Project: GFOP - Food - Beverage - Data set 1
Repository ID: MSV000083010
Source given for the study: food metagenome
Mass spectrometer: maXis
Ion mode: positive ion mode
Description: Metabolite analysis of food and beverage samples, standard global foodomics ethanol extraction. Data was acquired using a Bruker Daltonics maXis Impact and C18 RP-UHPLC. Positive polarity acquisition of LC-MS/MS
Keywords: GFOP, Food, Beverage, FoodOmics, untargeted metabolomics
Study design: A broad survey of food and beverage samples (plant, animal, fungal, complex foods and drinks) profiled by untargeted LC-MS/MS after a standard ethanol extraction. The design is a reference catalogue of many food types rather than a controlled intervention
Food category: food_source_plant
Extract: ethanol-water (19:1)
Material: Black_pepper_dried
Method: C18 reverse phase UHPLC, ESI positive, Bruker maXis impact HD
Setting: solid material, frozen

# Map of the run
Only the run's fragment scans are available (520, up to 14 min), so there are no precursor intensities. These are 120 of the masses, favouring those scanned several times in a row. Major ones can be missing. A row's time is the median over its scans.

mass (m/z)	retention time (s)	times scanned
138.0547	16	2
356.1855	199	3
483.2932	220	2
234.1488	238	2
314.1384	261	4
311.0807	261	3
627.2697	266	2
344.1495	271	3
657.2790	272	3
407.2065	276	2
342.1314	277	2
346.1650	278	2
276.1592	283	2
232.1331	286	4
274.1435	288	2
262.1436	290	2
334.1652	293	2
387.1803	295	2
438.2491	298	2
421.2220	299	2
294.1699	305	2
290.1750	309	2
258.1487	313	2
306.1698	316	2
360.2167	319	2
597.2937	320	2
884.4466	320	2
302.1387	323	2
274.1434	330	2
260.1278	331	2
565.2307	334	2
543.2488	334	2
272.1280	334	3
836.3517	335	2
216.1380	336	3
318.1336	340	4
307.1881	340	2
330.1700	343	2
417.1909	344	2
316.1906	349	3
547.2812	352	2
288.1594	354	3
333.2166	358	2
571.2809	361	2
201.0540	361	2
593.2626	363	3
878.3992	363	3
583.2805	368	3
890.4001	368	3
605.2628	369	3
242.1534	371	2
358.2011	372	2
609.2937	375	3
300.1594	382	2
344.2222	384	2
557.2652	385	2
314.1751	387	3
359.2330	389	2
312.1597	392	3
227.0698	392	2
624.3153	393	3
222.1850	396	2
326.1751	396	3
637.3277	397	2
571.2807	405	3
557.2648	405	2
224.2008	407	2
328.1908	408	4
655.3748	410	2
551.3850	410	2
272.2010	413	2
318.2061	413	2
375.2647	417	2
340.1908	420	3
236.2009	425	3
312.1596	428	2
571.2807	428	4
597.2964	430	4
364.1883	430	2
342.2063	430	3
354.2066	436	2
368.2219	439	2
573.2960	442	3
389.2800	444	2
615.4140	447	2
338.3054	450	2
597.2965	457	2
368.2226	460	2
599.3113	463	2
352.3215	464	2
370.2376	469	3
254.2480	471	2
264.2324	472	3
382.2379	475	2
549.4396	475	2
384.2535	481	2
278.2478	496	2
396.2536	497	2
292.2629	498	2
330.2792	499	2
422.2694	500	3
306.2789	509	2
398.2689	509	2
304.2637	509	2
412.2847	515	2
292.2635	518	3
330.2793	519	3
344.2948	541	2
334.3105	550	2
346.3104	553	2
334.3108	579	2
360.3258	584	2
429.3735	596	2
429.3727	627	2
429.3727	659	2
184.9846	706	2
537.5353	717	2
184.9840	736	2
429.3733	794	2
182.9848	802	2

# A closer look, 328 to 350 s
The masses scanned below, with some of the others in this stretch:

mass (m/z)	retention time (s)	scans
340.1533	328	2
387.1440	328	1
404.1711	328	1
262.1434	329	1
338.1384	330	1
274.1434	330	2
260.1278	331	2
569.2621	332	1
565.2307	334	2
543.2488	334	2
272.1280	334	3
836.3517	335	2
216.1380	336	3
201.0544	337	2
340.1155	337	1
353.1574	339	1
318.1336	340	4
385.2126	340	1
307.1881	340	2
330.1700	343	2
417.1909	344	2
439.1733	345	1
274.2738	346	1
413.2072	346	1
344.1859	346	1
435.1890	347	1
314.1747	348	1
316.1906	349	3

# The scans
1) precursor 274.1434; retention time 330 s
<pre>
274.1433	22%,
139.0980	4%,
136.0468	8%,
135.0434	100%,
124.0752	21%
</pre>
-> Likely Piperamide-C5:1, O=C(C=CCCc1ccc2c(c1)OCO2)N1CCCC1 (C16H19NO3, [M+H]+). Estimated probability 0.71. Likely class: Benzodioxoles.
Ranked candidates for C16H19NO3 [M+H]+:
71% Piperamide-C5:1, O=C(C=CCCc1ccc2c(c1)OCO2)N1CCCC1
29% other
Peak formulas, by exact mass:
274.1433 C16H20NO3+ (precursor)
124.0752 C7H10NO+

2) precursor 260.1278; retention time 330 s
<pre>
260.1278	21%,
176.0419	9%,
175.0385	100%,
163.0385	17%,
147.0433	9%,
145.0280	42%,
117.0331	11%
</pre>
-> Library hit: Ilepcimide; C15H17NO3; [M+H]+; O=C(C=Cc1ccc2c(c1)OCO2)N1CCCCC1. Belongs to Cinnamic acids and derivatives.
Peak formulas, by exact mass:
260.1278 C15H18NO3+ (precursor)
175.0385 C10H7O3+ loss of C5H11N
163.0385 C9H7O3+ caffeoyl acylium
147.0433 C9H7O2+ coumaroyl acylium
145.0280 C9H5O2+
117.0331 C8H5O+

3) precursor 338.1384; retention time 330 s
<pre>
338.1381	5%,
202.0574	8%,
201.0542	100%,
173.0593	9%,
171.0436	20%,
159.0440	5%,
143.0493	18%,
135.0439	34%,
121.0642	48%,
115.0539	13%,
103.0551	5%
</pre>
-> Composition C20H20NO4+; not identified further. Estimated probability 1.00. Likely class: Benzodioxoles.
Peak formulas, by exact mass:
338.1381 C20H20NO4+ (precursor)
201.0542 C12H9O3+
173.0593 C11H9O2+
171.0436 C11H7O2+
159.0440 C10H7O2+
143.0493 C10H7O+
121.0642 C8H9O+
115.0539 C9H7+

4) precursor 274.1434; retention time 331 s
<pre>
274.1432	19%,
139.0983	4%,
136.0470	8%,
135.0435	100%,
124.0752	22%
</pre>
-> Likely Piperamide-C5:1, O=C(C=CCCc1ccc2c(c1)OCO2)N1CCCC1 (C16H19NO3, [M+H]+). Estimated probability 0.71. Likely class: Benzodioxoles.
Ranked candidates for C16H19NO3 [M+H]+:
71% Piperamide-C5:1, O=C(C=CCCc1ccc2c(c1)OCO2)N1CCCC1
29% other
Peak formulas, by exact mass:
274.1432 C16H20NO3+ (precursor)
124.0752 C7H10NO+

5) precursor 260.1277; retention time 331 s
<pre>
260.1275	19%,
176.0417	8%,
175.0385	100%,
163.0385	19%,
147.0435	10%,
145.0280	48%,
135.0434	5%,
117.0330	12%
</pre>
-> Putatively Ilepcimide (C15H17NO3, [M+H]+): c12cc(C=CC(=O)N3CCCCC3)ccc1OCO2 Isomers are not excluded. Belongs to Phenylpropanoids and polyketides / Cinnamic acids and derivatives.
Peak formulas, by exact mass:
260.1275 C15H18NO3+ (precursor)
175.0385 C10H7O3+ loss of C5H11N
163.0385 C9H7O3+ caffeoyl acylium
147.0435 C9H7O2+ coumaroyl acylium
145.0280 C9H5O2+
117.0330 C8H5O+

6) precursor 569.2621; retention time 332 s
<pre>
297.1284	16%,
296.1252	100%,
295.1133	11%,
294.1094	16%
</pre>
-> Appears at about the same time as scan 1, and the two masses fit one molecule, C16H19NO3, as [M+H]+ there and [2M+Na]+ here. [2M+Na]+ of C16H19NO3; best candidate, uncertain: Piperamide-C5:1, O=C(C=CCCc1ccc2c(c1)OCO2)N1CCCC1. Estimated probability 0.66. Likely class: Benzodioxoles. Another ion of the same compound would help confirm this.
Peak formulas, by exact mass:
296.1252 C16H19NNaO3+
295.1133 C13H20NaO6+
294.1094 C16H17NNaO3+

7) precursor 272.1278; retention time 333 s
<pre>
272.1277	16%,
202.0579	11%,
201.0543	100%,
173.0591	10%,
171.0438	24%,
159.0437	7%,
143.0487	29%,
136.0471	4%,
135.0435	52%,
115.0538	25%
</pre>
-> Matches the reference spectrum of Piperyline. Formula C16H17NO3, ion [M+H]+, structure O=C(C=CC=Cc1ccc2c(c1)OCO2)N1CCCC1. Belongs to Organoheterocyclic compounds / Benzodioxoles.
Peak formulas, by exact mass:
272.1277 C16H18NO3+ (precursor)
201.0543 C12H9O3+ loss of C4H9N
173.0591 C11H9O2+ loss of C5H9NO
171.0438 C11H7O2+
159.0437 C10H7O2+
143.0487 C10H7O+
115.0538 C9H7+

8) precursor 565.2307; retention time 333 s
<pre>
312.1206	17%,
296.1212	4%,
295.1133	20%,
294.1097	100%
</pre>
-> Appears at about the same time as scan 7, and together they fit one molecule, C16H17NO3, as [M+H]+ there and [2M+Na]+ here. So this ion is probably C32H34N2NaO6+.
Peak formulas, by exact mass:
312.1206 C16H19NNaO4+
294.1097 C16H17NNaO3+

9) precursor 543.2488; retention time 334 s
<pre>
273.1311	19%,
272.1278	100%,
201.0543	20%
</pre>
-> Elutes with scan 7, and the two masses fit one molecule, C16H17NO3, as [M+H]+ there and [2M+H]+ here. The ion is then C32H35N2O6+.
Peak formulas, by exact mass:
272.1278 C16H18NO3+
201.0543 C12H9O3+

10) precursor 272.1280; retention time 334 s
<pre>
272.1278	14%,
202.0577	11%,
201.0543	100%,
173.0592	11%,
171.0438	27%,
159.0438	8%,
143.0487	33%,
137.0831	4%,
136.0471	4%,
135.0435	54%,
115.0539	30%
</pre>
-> Neutral formula C16H17NO3 ([M+H]+); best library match Piperyline, SMILES O=C(C=CC=Cc1ccc2c(c1)OCO2)N1CCCC1. (Organoheterocyclic compounds / Benzodioxoles).
Peak formulas, by exact mass:
272.1278 C16H18NO3+ (precursor)
201.0543 C12H9O3+ loss of C4H9N
173.0592 C11H9O2+ loss of C5H9NO
171.0438 C11H7O2+
159.0438 C10H7O2+
143.0487 C10H7O+
115.0539 C9H7+

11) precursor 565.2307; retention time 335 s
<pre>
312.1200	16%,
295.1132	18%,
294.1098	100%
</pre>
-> Appears at about the same time as scan 7, and together they fit one molecule, C16H17NO3, as [M+H]+ there and [2M+Na]+ here. The ion is then C32H34N2NaO6+.
Peak formulas, by exact mass:
312.1200 C16H19NNaO4+
294.1098 C16H17NNaO3+

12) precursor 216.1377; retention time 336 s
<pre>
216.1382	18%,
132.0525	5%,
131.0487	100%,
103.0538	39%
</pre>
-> Composition C14H18NO+; not identified further. Estimated probability 1.00. Likely class: Cinnamic acids and derivatives.
Peak formulas, by exact mass:
216.1382 C14H18NO+ (precursor)
131.0487 C9H7O+ loss of C5H11N
103.0538 C8H7+

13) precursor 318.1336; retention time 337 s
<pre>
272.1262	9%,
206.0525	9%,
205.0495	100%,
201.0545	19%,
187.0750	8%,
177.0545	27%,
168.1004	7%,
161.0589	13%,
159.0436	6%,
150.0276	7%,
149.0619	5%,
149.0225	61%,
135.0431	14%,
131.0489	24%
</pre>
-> Composition C17H20NO5+; not identified further. Estimated probability 1.00.
Peak formulas, by exact mass:
205.0495 C11H9O4+
201.0545 C12H9O3+
187.0750 C12H11O2+
177.0545 C10H9O3+
161.0589 C10H9O2+
159.0436 C10H7O2+
149.0225 C8H5O3+
131.0489 C9H7O+

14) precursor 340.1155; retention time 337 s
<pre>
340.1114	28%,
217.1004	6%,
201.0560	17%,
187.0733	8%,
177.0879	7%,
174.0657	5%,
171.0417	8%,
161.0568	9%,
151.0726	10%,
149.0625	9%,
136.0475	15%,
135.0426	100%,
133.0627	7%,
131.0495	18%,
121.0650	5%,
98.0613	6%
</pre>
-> Composition C17H19NNaO5+; not identified further. Another ion of the same compound would help confirm this.

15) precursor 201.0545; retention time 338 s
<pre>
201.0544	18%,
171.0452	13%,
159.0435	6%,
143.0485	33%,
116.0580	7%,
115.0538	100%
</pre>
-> Composition C12H9O3+; not identified further. Estimated probability 1.00. Likely class: Benzodioxoles.
Peak formulas, by exact mass:
201.0544 C12H9O3+ (precursor)
159.0435 C10H7O2+ loss of C2H2O
143.0485 C10H7O+ loss of C2H2O2
115.0538 C9H7+ loss of C3H2O3

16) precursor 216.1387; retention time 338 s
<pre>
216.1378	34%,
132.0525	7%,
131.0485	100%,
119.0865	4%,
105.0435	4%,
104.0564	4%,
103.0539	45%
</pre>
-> Composition C14H18NO+; not identified further. Estimated probability 1.00. Likely class: Cinnamic acids and derivatives.
Peak formulas, by exact mass:
216.1378 C14H18NO+ (precursor)
131.0485 C9H7O+ loss of C5H11N
103.0539 C8H7+

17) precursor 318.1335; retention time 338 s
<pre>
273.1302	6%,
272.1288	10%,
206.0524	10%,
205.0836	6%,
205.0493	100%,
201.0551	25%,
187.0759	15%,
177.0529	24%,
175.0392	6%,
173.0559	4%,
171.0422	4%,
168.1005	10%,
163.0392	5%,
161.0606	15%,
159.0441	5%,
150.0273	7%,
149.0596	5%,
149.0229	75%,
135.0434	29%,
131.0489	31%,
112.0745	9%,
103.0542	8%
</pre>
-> Composition C17H20NO5+; not identified further. Estimated probability 1.00.
Peak formulas, by exact mass:
205.0493 C11H9O4+
201.0551 C12H9O3+
187.0759 C12H11O2+
175.0392 C10H7O3+
163.0392 C9H7O3+
159.0441 C10H7O2+
149.0596 C9H9O2+
149.0229 C8H5O3+
131.0489 C9H7O+
112.0745 C6H10NO+
103.0542 C8H7+

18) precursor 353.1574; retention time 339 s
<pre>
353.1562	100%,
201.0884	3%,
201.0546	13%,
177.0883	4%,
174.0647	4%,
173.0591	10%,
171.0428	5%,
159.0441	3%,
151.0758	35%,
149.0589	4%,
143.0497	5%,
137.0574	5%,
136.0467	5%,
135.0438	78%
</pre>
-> Best ion formula, uncertain: C16H26NaO7+. Another ion of the same compound would help confirm this. Estimated probability 0.60.
Peak formulas, by exact mass:
353.1562 C16H26NaO7+ (precursor)
201.0884 C11H14NaO2+
177.0883 C9H14NaO2+
173.0591 C11H9O2+
171.0428 C11H7O2+
159.0441 C10H7O2+
151.0758 C9H11O2+
149.0589 C9H9O2+
143.0497 C10H7O+
137.0574 C6H10NaO2+

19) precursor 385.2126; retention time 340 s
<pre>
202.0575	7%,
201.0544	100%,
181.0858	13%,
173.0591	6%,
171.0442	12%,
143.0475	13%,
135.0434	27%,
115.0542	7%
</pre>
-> Composition C22H29N2O4+; not identified further. Estimated probability 0.94.
Peak formulas, by exact mass:
201.0544 C12H9O3+
181.0858 C10H13O3+
173.0591 C11H9O2+
171.0442 C11H7O2+
115.0542 C9H7+

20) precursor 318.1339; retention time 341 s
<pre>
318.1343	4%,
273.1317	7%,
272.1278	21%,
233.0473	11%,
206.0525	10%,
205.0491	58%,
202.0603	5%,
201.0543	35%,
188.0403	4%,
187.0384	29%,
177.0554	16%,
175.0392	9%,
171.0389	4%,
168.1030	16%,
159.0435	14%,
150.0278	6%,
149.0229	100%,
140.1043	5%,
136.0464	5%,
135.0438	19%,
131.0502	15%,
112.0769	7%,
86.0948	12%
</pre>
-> [M+H]+ of C17H19NO5; best candidate, uncertain: Piperodione, O=C(CCC(=O)c1ccc2c(c1)OCO2)C(=O)N1CCCCC1. Estimated probability 0.55.
Ranked candidates for C17H19NO5 [M+H]+:
55% Piperodione, O=C(CCC(=O)c1ccc2c(c1)OCO2)C(=O)N1CCCCC1
3% CC(C)C(NC(=O)C=CC=Cc1ccc2c(c1)OCO2)C(=O)O
42% other
Peak formulas, by exact mass:
318.1343 C17H20NO5+ (precursor)
272.1278 C16H18NO3+ loss of CH2O2
205.0491 C11H9O4+
201.0543 C12H9O3+
187.0384 C11H7O3+
175.0392 C10H7O3+
159.0435 C10H7O2+
149.0229 C8H5O3+

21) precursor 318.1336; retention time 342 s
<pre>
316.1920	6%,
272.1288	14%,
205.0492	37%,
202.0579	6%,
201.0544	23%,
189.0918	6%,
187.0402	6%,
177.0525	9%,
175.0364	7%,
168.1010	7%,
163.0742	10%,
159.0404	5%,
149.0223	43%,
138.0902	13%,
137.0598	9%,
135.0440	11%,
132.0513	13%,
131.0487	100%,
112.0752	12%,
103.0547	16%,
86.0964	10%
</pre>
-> [M+H]+ of C17H19NO5; best candidate, uncertain: Piperodione, O=C(CCC(=O)c1ccc2c(c1)OCO2)C(=O)N1CCCCC1. Estimated probability 0.52.
Ranked candidates for C17H19NO5 [M+H]+:
52% Piperodione, O=C(CCC(=O)c1ccc2c(c1)OCO2)C(=O)N1CCCCC1
3% CC(C)C(NC(=O)C=CC=Cc1ccc2c(c1)OCO2)C(=O)O
45% other
Peak formulas, by exact mass:
205.0492 C11H9O4+
201.0544 C12H9O3+
168.1010 C9H14NO2+
163.0742 C10H11O2+
149.0223 C8H5O3+
138.0902 C8H12NO+
137.0598 C8H9O2+
131.0487 C9H7O+
112.0752 C6H10NO+
103.0547 C8H7+
86.0964 C5H12N+

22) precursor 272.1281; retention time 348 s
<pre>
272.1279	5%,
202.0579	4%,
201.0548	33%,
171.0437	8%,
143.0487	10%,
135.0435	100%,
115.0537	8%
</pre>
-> Piperyline, C16H17NO3, [M+H]+, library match (level 2). SMILES O=C(C=CC=Cc1ccc2c(c1)OCO2)N1CCCC1 Regioisomers cannot be ruled out by MS2. Compound class: Organoheterocyclic compounds > Benzodioxoles.
Peak formulas, by exact mass:
272.1279 C16H18NO3+ (precursor)
201.0548 C12H9O3+ loss of C4H9N
171.0437 C11H7O2+
143.0487 C10H7O+
115.0537 C9H7+

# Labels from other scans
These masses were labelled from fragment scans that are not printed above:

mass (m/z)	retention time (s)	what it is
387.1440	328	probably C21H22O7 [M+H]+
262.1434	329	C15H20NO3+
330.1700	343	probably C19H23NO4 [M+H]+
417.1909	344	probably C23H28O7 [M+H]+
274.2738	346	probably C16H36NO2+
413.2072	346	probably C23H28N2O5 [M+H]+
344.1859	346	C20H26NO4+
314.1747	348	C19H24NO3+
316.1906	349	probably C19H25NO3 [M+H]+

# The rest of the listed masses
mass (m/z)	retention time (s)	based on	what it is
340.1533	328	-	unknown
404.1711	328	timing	probably [M+NH4]+ of the molecule that gives 387.1440 (C21H22O7)
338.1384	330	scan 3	C20H20NO4+
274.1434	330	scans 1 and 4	likely Piperamide-C5:1, C16H19NO3 [M+H]+
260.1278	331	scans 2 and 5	putatively Ilepcimide, C15H17NO3 [M+H]+
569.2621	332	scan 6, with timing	probably [2M+Na]+ of the molecule that gives 274.1434 (likely Piperamide-C5:1)
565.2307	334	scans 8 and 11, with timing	probably [2M+Na]+ of the molecule that gives 272.1280 (putatively Piperyline)
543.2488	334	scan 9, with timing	probably [2M+H]+ of the molecule that gives 272.1280 (putatively Piperyline)
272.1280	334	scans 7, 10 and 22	putatively Piperyline, C16H17NO3 [M+H]+
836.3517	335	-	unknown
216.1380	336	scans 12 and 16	C14H18NO+
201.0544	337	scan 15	C12H9O3+
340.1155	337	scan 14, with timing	probably [M+Na]+ of the molecule that gives 318.1336 (tentatively Piperodione)
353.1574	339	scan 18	tentatively C16H26NaO7+
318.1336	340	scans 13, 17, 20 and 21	tentatively Piperodione, C17H19NO5 [M+H]+
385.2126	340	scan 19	C22H29N2O4+
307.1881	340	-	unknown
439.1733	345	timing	probably [M+Na]+ of the molecule that gives 417.1909 (C23H28O7)
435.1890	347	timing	probably [M+Na]+ of the molecule that gives 413.2072 (C23H28N2O5)

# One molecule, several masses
- At 328 s, 2 masses probably come from one molecule, C21H22O7: 387.1440 [M+H]+ and 404.1711 [M+NH4]+.
- At 330 s, 2 masses probably come from one molecule, likely Piperamide-C5:1 (C16H19NO3): 274.1434 [M+H]+ and 569.2621 [2M+Na]+.
- At 334 s, 3 masses probably come from one molecule, putatively Piperyline (C16H17NO3): 272.1280 [M+H]+, 543.2488 [2M+H]+ and 565.2307 [2M+Na]+.
- At 340 s, 2 masses probably come from one molecule, tentatively Piperodione (C17H19NO5): 318.1336 [M+H]+ and 340.1155 [M+Na]+.
- At 344 s, 2 masses probably come from one molecule, C23H28O7: 417.1909 [M+H]+ and 439.1733 [M+Na]+.
- At 346 s, 2 masses probably come from one molecule, C23H28N2O5: 413.2072 [M+H]+ and 435.1890 [M+Na]+.